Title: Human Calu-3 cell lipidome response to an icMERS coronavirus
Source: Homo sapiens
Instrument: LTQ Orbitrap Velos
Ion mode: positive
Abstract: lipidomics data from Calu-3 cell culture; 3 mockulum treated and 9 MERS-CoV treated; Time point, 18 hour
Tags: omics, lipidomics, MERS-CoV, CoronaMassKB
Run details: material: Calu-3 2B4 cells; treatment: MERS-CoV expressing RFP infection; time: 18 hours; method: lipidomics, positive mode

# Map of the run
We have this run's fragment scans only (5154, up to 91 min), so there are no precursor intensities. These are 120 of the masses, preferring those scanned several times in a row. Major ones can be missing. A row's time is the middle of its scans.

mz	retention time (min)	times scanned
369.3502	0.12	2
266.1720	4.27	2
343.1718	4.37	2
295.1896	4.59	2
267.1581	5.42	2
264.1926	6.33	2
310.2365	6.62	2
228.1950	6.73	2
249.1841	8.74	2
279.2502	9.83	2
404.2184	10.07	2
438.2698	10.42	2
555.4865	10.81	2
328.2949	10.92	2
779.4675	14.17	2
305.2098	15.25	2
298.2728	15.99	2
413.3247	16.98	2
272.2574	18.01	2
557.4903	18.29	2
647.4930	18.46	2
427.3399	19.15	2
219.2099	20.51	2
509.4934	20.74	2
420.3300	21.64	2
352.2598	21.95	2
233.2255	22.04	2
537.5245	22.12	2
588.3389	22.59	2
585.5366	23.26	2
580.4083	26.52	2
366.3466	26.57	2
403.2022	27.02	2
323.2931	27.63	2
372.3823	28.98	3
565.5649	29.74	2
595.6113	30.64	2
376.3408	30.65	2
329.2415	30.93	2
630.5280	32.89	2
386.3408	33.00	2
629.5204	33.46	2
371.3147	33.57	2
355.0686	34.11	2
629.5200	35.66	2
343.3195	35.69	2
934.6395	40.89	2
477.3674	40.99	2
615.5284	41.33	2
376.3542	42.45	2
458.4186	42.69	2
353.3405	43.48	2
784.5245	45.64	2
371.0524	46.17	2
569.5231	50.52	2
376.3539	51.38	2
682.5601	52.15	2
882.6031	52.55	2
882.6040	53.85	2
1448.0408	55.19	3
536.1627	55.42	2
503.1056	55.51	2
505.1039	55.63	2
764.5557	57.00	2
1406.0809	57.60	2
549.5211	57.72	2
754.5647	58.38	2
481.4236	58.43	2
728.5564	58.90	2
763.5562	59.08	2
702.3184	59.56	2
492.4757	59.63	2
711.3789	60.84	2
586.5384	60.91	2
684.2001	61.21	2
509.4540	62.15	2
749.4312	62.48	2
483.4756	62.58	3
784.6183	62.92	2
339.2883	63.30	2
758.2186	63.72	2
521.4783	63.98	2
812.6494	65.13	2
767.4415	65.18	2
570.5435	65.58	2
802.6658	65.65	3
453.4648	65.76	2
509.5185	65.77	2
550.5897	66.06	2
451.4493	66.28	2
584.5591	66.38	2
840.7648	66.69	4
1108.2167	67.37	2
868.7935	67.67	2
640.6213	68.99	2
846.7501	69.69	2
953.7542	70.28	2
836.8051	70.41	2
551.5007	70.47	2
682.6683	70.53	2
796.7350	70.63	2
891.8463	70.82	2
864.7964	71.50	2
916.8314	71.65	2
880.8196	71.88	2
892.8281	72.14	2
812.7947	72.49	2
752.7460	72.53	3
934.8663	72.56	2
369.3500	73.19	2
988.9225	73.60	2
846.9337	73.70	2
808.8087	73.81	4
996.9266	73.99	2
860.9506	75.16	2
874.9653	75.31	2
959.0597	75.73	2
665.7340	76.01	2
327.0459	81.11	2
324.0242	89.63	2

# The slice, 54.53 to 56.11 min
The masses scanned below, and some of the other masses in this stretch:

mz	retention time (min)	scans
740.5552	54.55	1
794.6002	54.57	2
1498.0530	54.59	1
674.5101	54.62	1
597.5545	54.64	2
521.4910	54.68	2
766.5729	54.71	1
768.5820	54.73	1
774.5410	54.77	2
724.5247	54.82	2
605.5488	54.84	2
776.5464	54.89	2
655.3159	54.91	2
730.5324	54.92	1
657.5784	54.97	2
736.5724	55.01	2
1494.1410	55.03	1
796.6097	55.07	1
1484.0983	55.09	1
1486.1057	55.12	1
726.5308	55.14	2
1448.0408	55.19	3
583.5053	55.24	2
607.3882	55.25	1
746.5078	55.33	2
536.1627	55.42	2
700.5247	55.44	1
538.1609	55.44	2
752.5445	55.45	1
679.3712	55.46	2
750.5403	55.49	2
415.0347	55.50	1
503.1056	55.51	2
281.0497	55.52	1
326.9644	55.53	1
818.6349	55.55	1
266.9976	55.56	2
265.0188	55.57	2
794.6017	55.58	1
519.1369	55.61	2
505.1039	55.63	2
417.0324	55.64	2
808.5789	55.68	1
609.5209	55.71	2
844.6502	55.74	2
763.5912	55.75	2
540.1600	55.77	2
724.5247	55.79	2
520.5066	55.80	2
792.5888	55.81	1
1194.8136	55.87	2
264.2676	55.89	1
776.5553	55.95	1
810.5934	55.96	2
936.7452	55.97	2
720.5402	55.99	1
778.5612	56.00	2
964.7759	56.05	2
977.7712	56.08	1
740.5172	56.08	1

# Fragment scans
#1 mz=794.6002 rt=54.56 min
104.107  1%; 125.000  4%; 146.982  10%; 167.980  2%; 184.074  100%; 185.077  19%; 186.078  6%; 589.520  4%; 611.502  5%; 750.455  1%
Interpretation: Likely formula C46H84NO7P ([M+H]+, ion C46H85NO7P+). Likely class: Glycerophospholipids.
Peaks: 184.074: C5H15NO4P+ | 125.000: C2H6O4P+

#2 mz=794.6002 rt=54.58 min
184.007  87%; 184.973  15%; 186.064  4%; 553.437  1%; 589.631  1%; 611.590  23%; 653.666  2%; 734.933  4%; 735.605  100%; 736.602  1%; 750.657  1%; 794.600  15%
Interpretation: Likely formula C46H84NO7P ([M+H]+, ion C46H85NO7P+). Likely class: Glycerophospholipids. A better scan would help confirm this.
Peaks: 794.600: precursor | 735.605: C45H84O5P+ (loss of CHNO2)

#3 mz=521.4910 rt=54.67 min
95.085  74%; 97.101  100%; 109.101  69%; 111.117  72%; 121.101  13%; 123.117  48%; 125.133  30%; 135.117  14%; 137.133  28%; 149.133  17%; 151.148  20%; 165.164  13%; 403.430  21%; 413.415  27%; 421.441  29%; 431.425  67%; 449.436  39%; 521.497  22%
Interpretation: Ranked ion formulas (unconfirmed): C34H65O3+ 0.86. Assuming C34H65O3+: assigned product ions: 449.436 C30H57O2+, 431.425 C30H55O+, 421.441 C29H57O+, 403.430 C29H55+, 165.164 C12H21+, 151.148 C11H19+, 149.133 C11H17+, 137.133 C10H17+, 135.117 C10H15+, 125.133 C9H17+, 123.117 C9H15+, 121.101 C9H13+, 111.117 C8H15+, 109.101 C8H13+, 97.101 C7H13+, 95.085 C7H11+. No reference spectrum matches.

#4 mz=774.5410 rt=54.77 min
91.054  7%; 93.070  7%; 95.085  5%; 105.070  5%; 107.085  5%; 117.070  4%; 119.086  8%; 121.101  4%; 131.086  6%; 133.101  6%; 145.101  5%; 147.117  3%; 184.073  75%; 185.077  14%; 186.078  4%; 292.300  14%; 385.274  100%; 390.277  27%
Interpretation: Composition C45H77NO7P+; not identified further. Likely class: Glycerophospholipids.
Peaks: 390.277: C20H41NO4P+ | 385.274: C25H37O3+ | 292.300: C20H38N+ | 184.073: C5H15NO4P+ | 145.101: C11H13+ | 133.101: C10H13+ | 131.086: C10H11+ | 121.101: C9H13+ | 119.086: C9H11+ | 107.085: C8H11+ | 105.070: C8H9+ | 95.085: C7H11+ | 93.070: C7H9+ | 91.054: C7H7+

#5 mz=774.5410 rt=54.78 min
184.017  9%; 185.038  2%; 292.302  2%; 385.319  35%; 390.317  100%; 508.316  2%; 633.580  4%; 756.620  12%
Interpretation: Composition C45H77NO7P+; not identified further. Likely class: Glycerophospholipids. A better scan would help confirm this.
Peaks: 390.317: C28H40N+

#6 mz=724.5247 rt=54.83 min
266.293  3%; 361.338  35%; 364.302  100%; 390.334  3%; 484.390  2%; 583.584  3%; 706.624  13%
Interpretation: Likely the lipid PE 36:3 (C41H76NO8P, [M+H-H2O]+). A better scan would help confirm this.
Peaks: 364.302: C26H38N+

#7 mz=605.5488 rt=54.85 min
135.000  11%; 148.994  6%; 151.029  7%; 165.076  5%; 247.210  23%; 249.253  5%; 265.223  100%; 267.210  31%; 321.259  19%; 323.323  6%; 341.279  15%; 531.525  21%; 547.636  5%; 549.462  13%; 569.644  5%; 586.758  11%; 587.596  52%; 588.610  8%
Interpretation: Ion formula probably C39H73O4+. Much of the strong signal is not assigned to this ion.

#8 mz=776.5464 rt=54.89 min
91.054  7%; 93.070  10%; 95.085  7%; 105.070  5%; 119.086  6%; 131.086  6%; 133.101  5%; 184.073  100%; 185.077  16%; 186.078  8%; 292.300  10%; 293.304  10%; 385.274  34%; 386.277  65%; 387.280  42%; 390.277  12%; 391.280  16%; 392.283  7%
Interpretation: Low-mass fragments fit 131.086 C10H11+, 119.086 C9H11+, 105.070 C8H9+, 95.085 C7H11+, 93.070 C7H9+, 91.054 C7H7+. Formula: undetermined. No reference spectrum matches.

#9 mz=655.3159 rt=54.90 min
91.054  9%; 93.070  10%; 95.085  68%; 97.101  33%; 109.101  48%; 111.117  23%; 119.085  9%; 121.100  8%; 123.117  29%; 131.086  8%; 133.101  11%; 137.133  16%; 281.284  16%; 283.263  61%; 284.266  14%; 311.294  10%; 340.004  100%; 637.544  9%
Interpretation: Low-mass fragments fit 137.133 C10H17+, 133.101 C10H13+, 131.086 C10H11+, 123.117 C9H15+, 119.085 C9H11+, 111.117 C8H15+, 109.101 C8H13+, 97.101 C7H13+, 95.085 C7H11+, 93.070 C7H9+, 91.054 C7H7+. Formula: undetermined. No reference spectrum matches.

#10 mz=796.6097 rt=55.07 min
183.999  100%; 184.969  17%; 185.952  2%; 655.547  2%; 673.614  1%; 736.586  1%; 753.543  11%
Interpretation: Ion formula probably C46H85NO7P+. The selected precursor is its M+2 isotope peak.

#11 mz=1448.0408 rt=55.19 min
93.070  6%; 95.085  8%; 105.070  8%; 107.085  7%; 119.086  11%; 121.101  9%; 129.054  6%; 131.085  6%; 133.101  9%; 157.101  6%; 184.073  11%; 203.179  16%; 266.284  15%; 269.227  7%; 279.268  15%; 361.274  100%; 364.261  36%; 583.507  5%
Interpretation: Tentatively the lipid PE O-36:5 (C41H74NO7P, [2M+H]+). Another ion of the same compound would help confirm this.
Peaks: 364.261: C18H39NO4P+ | 361.274: C23H37O3+ | 279.268: C19H35O+ | 266.284: C18H36N+ | 203.179: C15H23+ | 184.073: C5H15NO4P+ | 133.101: C10H13+ | 131.085: C10H11+ | 129.054: C6H9O3+ | 121.101: C9H13+ | 119.086: C9H11+ | 107.085: C8H11+ | 105.070: C8H9+ | 95.085: C7H11+ | 93.070: C7H9+

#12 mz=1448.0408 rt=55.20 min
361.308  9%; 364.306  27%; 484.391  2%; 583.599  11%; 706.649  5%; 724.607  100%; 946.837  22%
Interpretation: Ion formula probably C82H149N2O14P2+. Another ion of the same compound would help confirm this. Much of the strong signal is not assigned to this ion.

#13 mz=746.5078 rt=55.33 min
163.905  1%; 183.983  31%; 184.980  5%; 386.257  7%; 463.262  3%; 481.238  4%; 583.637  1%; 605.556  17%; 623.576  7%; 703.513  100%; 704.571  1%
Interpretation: Ion formula probably C41H74NNaO7P+. A better scan would help confirm this. Much of the strong signal is not assigned to this ion.

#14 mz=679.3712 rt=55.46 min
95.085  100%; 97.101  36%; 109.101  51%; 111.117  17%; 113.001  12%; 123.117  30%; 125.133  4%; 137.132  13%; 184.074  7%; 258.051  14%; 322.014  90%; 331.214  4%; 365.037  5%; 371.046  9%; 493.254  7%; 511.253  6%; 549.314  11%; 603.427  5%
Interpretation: Low-mass fragments fit 137.132 C10H17+, 123.117 C9H15+, 111.117 C8H15+, 109.101 C8H13+, 97.101 C7H13+, 95.085 C7H11+. Formula: undetermined. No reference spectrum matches.

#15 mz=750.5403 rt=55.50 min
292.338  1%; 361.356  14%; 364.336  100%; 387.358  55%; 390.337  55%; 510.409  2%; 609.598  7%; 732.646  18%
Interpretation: Composition C43H77NO7P+; not identified further. A better scan would help confirm this.

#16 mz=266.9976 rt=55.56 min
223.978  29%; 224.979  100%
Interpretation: Reads as inorganic or metal-containing ion. A better scan would help confirm this.

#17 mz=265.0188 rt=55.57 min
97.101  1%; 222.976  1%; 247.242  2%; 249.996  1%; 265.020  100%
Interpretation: Reads as inorganic or metal-containing ion. A better scan would help confirm this.

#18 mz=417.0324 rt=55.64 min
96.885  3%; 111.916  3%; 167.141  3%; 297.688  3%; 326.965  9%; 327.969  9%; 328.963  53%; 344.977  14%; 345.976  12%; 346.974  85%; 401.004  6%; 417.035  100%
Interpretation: Reads as inorganic or metal-containing ion.

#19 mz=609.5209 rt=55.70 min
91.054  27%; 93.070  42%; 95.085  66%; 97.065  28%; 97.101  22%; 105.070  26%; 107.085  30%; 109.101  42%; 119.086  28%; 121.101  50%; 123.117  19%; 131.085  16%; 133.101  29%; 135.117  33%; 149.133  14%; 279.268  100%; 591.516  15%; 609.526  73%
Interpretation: Ranked ion formulas (unconfirmed): C41H69O3+ 0.78. If right, neutral C41H68O3, [M+H]+. Assuming C41H69O3+: peaks explained: 591.516 C41H67O2+, 279.268 C19H35O+, 149.133 C11H17+, 135.117 C10H15+, 133.101 C10H13+, 131.085 C10H11+, 123.117 C9H15+, 121.101 C9H13+, 119.086 C9H11+, 109.101 C8H13+, 107.085 C8H11+, 105.070 C8H9+, 97.101 C7H13+, 97.065 C6H9O+, 95.085 C7H11+, 93.070 C7H9+, 91.054 C7H7+. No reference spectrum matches.

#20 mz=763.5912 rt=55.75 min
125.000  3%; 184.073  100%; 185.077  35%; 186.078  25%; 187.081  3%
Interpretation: Ion formula probably C41H84N2O8P+.
Peaks: 184.073: C5H15NO4P+

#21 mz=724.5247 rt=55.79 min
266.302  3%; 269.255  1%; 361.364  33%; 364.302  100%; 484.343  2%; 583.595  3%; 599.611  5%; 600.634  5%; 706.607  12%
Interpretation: Ion formula probably C41H75NO7P+. A better scan would help confirm this.
Peaks: 364.302: C26H38N+

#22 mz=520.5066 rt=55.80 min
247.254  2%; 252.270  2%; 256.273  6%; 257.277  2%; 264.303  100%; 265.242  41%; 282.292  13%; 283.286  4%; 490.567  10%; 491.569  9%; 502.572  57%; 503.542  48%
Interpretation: Composition C34H66NO2+; not identified further. A better scan would help confirm this. Much of the strong signal is not assigned to this ion.

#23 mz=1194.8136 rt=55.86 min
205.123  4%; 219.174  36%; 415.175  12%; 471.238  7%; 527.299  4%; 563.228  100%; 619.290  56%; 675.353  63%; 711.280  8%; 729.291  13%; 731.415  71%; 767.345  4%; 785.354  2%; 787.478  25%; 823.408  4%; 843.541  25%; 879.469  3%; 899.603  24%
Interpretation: Ion formula probably C73H112NO12+.
Peaks: 899.603: C56H83O9+ | 843.541: C52H75O9+ | 787.478: C48H67O9+ | 731.415: C44H59O9+ | 729.291: C41H45O12+ | 675.353: C40H51O9+ | 471.238: C27H35O7+ | 415.175: C23H27O7+ | 219.174: C15H23O+ | 205.123: C13H17O2+

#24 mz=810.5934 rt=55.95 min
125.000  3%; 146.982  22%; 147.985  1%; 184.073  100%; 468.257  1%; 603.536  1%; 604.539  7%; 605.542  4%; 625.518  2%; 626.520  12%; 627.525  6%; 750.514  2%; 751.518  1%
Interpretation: Likely formula C46H84NO8P ([M+H]+, ion C46H85NO8P+). Likely class: Glycerophospholipids.
Peaks: 184.073: C5H15NO4P+

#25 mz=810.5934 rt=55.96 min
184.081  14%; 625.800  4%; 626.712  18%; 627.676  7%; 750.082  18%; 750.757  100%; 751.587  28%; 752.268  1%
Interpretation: Composition C46H85NO8P+; not identified further. A better scan would help confirm this. Much of the strong signal is not assigned to this ion.

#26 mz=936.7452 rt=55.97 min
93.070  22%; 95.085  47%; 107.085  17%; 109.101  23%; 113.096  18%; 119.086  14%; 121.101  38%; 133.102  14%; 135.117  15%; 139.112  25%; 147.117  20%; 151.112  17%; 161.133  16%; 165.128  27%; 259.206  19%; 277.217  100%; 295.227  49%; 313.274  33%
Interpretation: Ion formula probably C55H102NO10+.
Peaks: 313.274: C19H37O3+ | 295.227: C18H31O3+ | 277.217: C18H29O2+ | 259.206: C18H27O+ | 165.128: C11H17O+ | 161.133: C12H17+ | 151.112: C10H15O+ | 147.117: C11H15+ | 139.112: C9H15O+ | 135.117: C10H15+ | 133.102: C10H13+ | 121.101: C9H13+ | 119.086: C9H11+ | 113.096: C7H13O+ | 109.101: C8H13+ | 107.085: C8H11+ | 95.085: C7H11+ | 93.070: C7H9+

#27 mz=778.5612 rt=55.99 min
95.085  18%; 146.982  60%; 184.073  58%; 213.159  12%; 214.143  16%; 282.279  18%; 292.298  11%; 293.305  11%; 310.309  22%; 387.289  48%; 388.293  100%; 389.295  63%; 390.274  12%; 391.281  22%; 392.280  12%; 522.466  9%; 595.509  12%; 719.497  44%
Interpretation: Low-mass fragments fit 95.085 C7H11+. Formula: undetermined. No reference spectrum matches.

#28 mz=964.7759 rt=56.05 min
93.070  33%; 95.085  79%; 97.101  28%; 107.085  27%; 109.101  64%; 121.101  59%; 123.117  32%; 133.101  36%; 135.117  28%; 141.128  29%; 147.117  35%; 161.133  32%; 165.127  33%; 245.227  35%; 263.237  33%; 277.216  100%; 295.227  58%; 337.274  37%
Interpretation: Ion formula probably C57H106NO10+.
Peaks: 337.274: C21H37O3+ | 295.227: C18H31O3+ | 277.216: C18H29O2+ | 263.237: C18H31O+ | 245.227: C18H29+ | 165.127: C11H17O+ | 161.133: C12H17+ | 147.117: C11H15+ | 141.128: C9H17O+ | 135.117: C10H15+ | 133.101: C10H13+ | 123.117: C9H15+ | 121.101: C9H13+ | 109.101: C8H13+ | 107.085: C8H11+ | 97.101: C7H13+ | 95.085: C7H11+ | 93.070: C7H9+

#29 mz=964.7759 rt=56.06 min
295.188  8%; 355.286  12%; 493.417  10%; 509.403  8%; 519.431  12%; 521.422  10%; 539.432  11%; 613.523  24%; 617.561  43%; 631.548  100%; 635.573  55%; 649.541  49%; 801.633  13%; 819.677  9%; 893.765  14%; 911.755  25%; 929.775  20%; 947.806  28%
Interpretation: Ion formula probably C57H106NO10+. Likely class: Glycerolipids. A better scan would help confirm this.
Peaks: 911.755: C54H103O10+ (loss of C3H3N) | 893.765: C54H103NO8+• | 649.541: C40H73O6+ | 631.548: C37H75O7+ | 539.432: C32H59O6+ | 519.431: C32H57NO4+• | 509.403: C27H57O8+ | 355.286: C21H39O4+

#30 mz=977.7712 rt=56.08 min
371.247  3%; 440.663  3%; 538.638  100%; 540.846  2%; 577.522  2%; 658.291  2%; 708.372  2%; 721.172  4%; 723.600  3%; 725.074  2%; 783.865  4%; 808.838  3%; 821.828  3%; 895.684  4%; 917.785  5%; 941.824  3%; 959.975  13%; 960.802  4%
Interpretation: Ion formula probably C57H105N2O10+. Another ion of the same compound would help confirm this.

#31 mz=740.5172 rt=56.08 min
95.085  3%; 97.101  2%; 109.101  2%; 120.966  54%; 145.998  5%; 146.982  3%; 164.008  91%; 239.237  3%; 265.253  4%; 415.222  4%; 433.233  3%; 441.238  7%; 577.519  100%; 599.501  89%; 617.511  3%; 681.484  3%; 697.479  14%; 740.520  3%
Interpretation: Likely formula C39H76NO8P ([M+Na]+, ion C39H76NNaO8P+). Likely class: Glycerophospholipids.
Peaks: 740.520: precursor | 697.479: C37H71NaO8P+ (loss of C2H5N) | 599.501: C37H68NaO4+ | 441.238: C21H39NaO6P+ | 265.253: C18H33O+ | 164.008: C2H8NNaO4P+ | 145.998: C2H6NNaO3P+

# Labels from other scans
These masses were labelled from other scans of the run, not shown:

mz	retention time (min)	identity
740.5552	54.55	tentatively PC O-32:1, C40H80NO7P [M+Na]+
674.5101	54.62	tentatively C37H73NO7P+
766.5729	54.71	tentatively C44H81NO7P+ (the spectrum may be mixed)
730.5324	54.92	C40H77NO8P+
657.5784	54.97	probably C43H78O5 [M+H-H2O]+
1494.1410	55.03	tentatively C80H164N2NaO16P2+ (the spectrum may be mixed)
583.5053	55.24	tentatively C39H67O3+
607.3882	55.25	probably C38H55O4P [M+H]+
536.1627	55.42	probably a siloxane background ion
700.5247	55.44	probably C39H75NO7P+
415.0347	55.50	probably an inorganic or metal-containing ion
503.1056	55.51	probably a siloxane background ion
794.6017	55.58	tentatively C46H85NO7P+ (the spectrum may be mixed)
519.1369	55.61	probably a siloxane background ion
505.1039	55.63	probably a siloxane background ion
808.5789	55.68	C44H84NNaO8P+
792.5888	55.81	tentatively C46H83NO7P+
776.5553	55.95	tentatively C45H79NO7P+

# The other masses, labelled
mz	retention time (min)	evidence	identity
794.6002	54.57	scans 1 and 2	probably C46H84NO7P [M+H]+
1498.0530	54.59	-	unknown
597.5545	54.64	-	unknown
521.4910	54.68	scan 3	unknown
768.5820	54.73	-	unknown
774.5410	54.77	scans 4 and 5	C45H77NO7P+
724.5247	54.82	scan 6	likely PE 36:3, C41H76NO8P [M+H-H2O]+
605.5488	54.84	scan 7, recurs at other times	tentatively C39H73O4+ (the spectrum may be mixed) (perhaps background, or a peak's tail)
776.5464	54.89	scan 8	unknown
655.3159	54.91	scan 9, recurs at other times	unknown (perhaps background, or a peak's tail)
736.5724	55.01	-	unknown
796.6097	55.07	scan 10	perhaps an isotope peak of C46H85NO7P+
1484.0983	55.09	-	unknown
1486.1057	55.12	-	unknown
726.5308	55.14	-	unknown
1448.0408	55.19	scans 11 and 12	tentatively PE O-36:5, C41H74NO7P [2M+H]+
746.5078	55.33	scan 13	tentatively C41H74NNaO7P+ (the spectrum may be mixed)
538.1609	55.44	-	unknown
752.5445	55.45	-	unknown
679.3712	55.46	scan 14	unknown
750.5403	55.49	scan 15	probably C43H77NO7P+
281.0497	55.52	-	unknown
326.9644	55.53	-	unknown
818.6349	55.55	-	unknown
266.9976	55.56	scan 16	probably an inorganic or metal-containing ion
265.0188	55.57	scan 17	probably an inorganic or metal-containing ion
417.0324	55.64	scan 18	probably an inorganic or metal-containing ion
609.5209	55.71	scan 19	unknown
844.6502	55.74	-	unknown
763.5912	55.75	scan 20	tentatively C41H84N2O8P+
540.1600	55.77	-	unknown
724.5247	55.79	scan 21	tentatively C41H75NO7P+
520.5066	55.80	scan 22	probably C34H66NO2+ (the spectrum may be mixed)
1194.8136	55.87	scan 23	tentatively C73H112NO12+
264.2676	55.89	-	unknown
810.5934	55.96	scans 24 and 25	probably C46H84NO8P [M+H]+
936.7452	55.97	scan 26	tentatively C55H102NO10+
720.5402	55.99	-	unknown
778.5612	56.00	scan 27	unknown
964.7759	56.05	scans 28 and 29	tentatively C57H106NO10+
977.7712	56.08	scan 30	tentatively C57H105N2O10+
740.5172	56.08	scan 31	probably C39H76NO8P [M+Na]+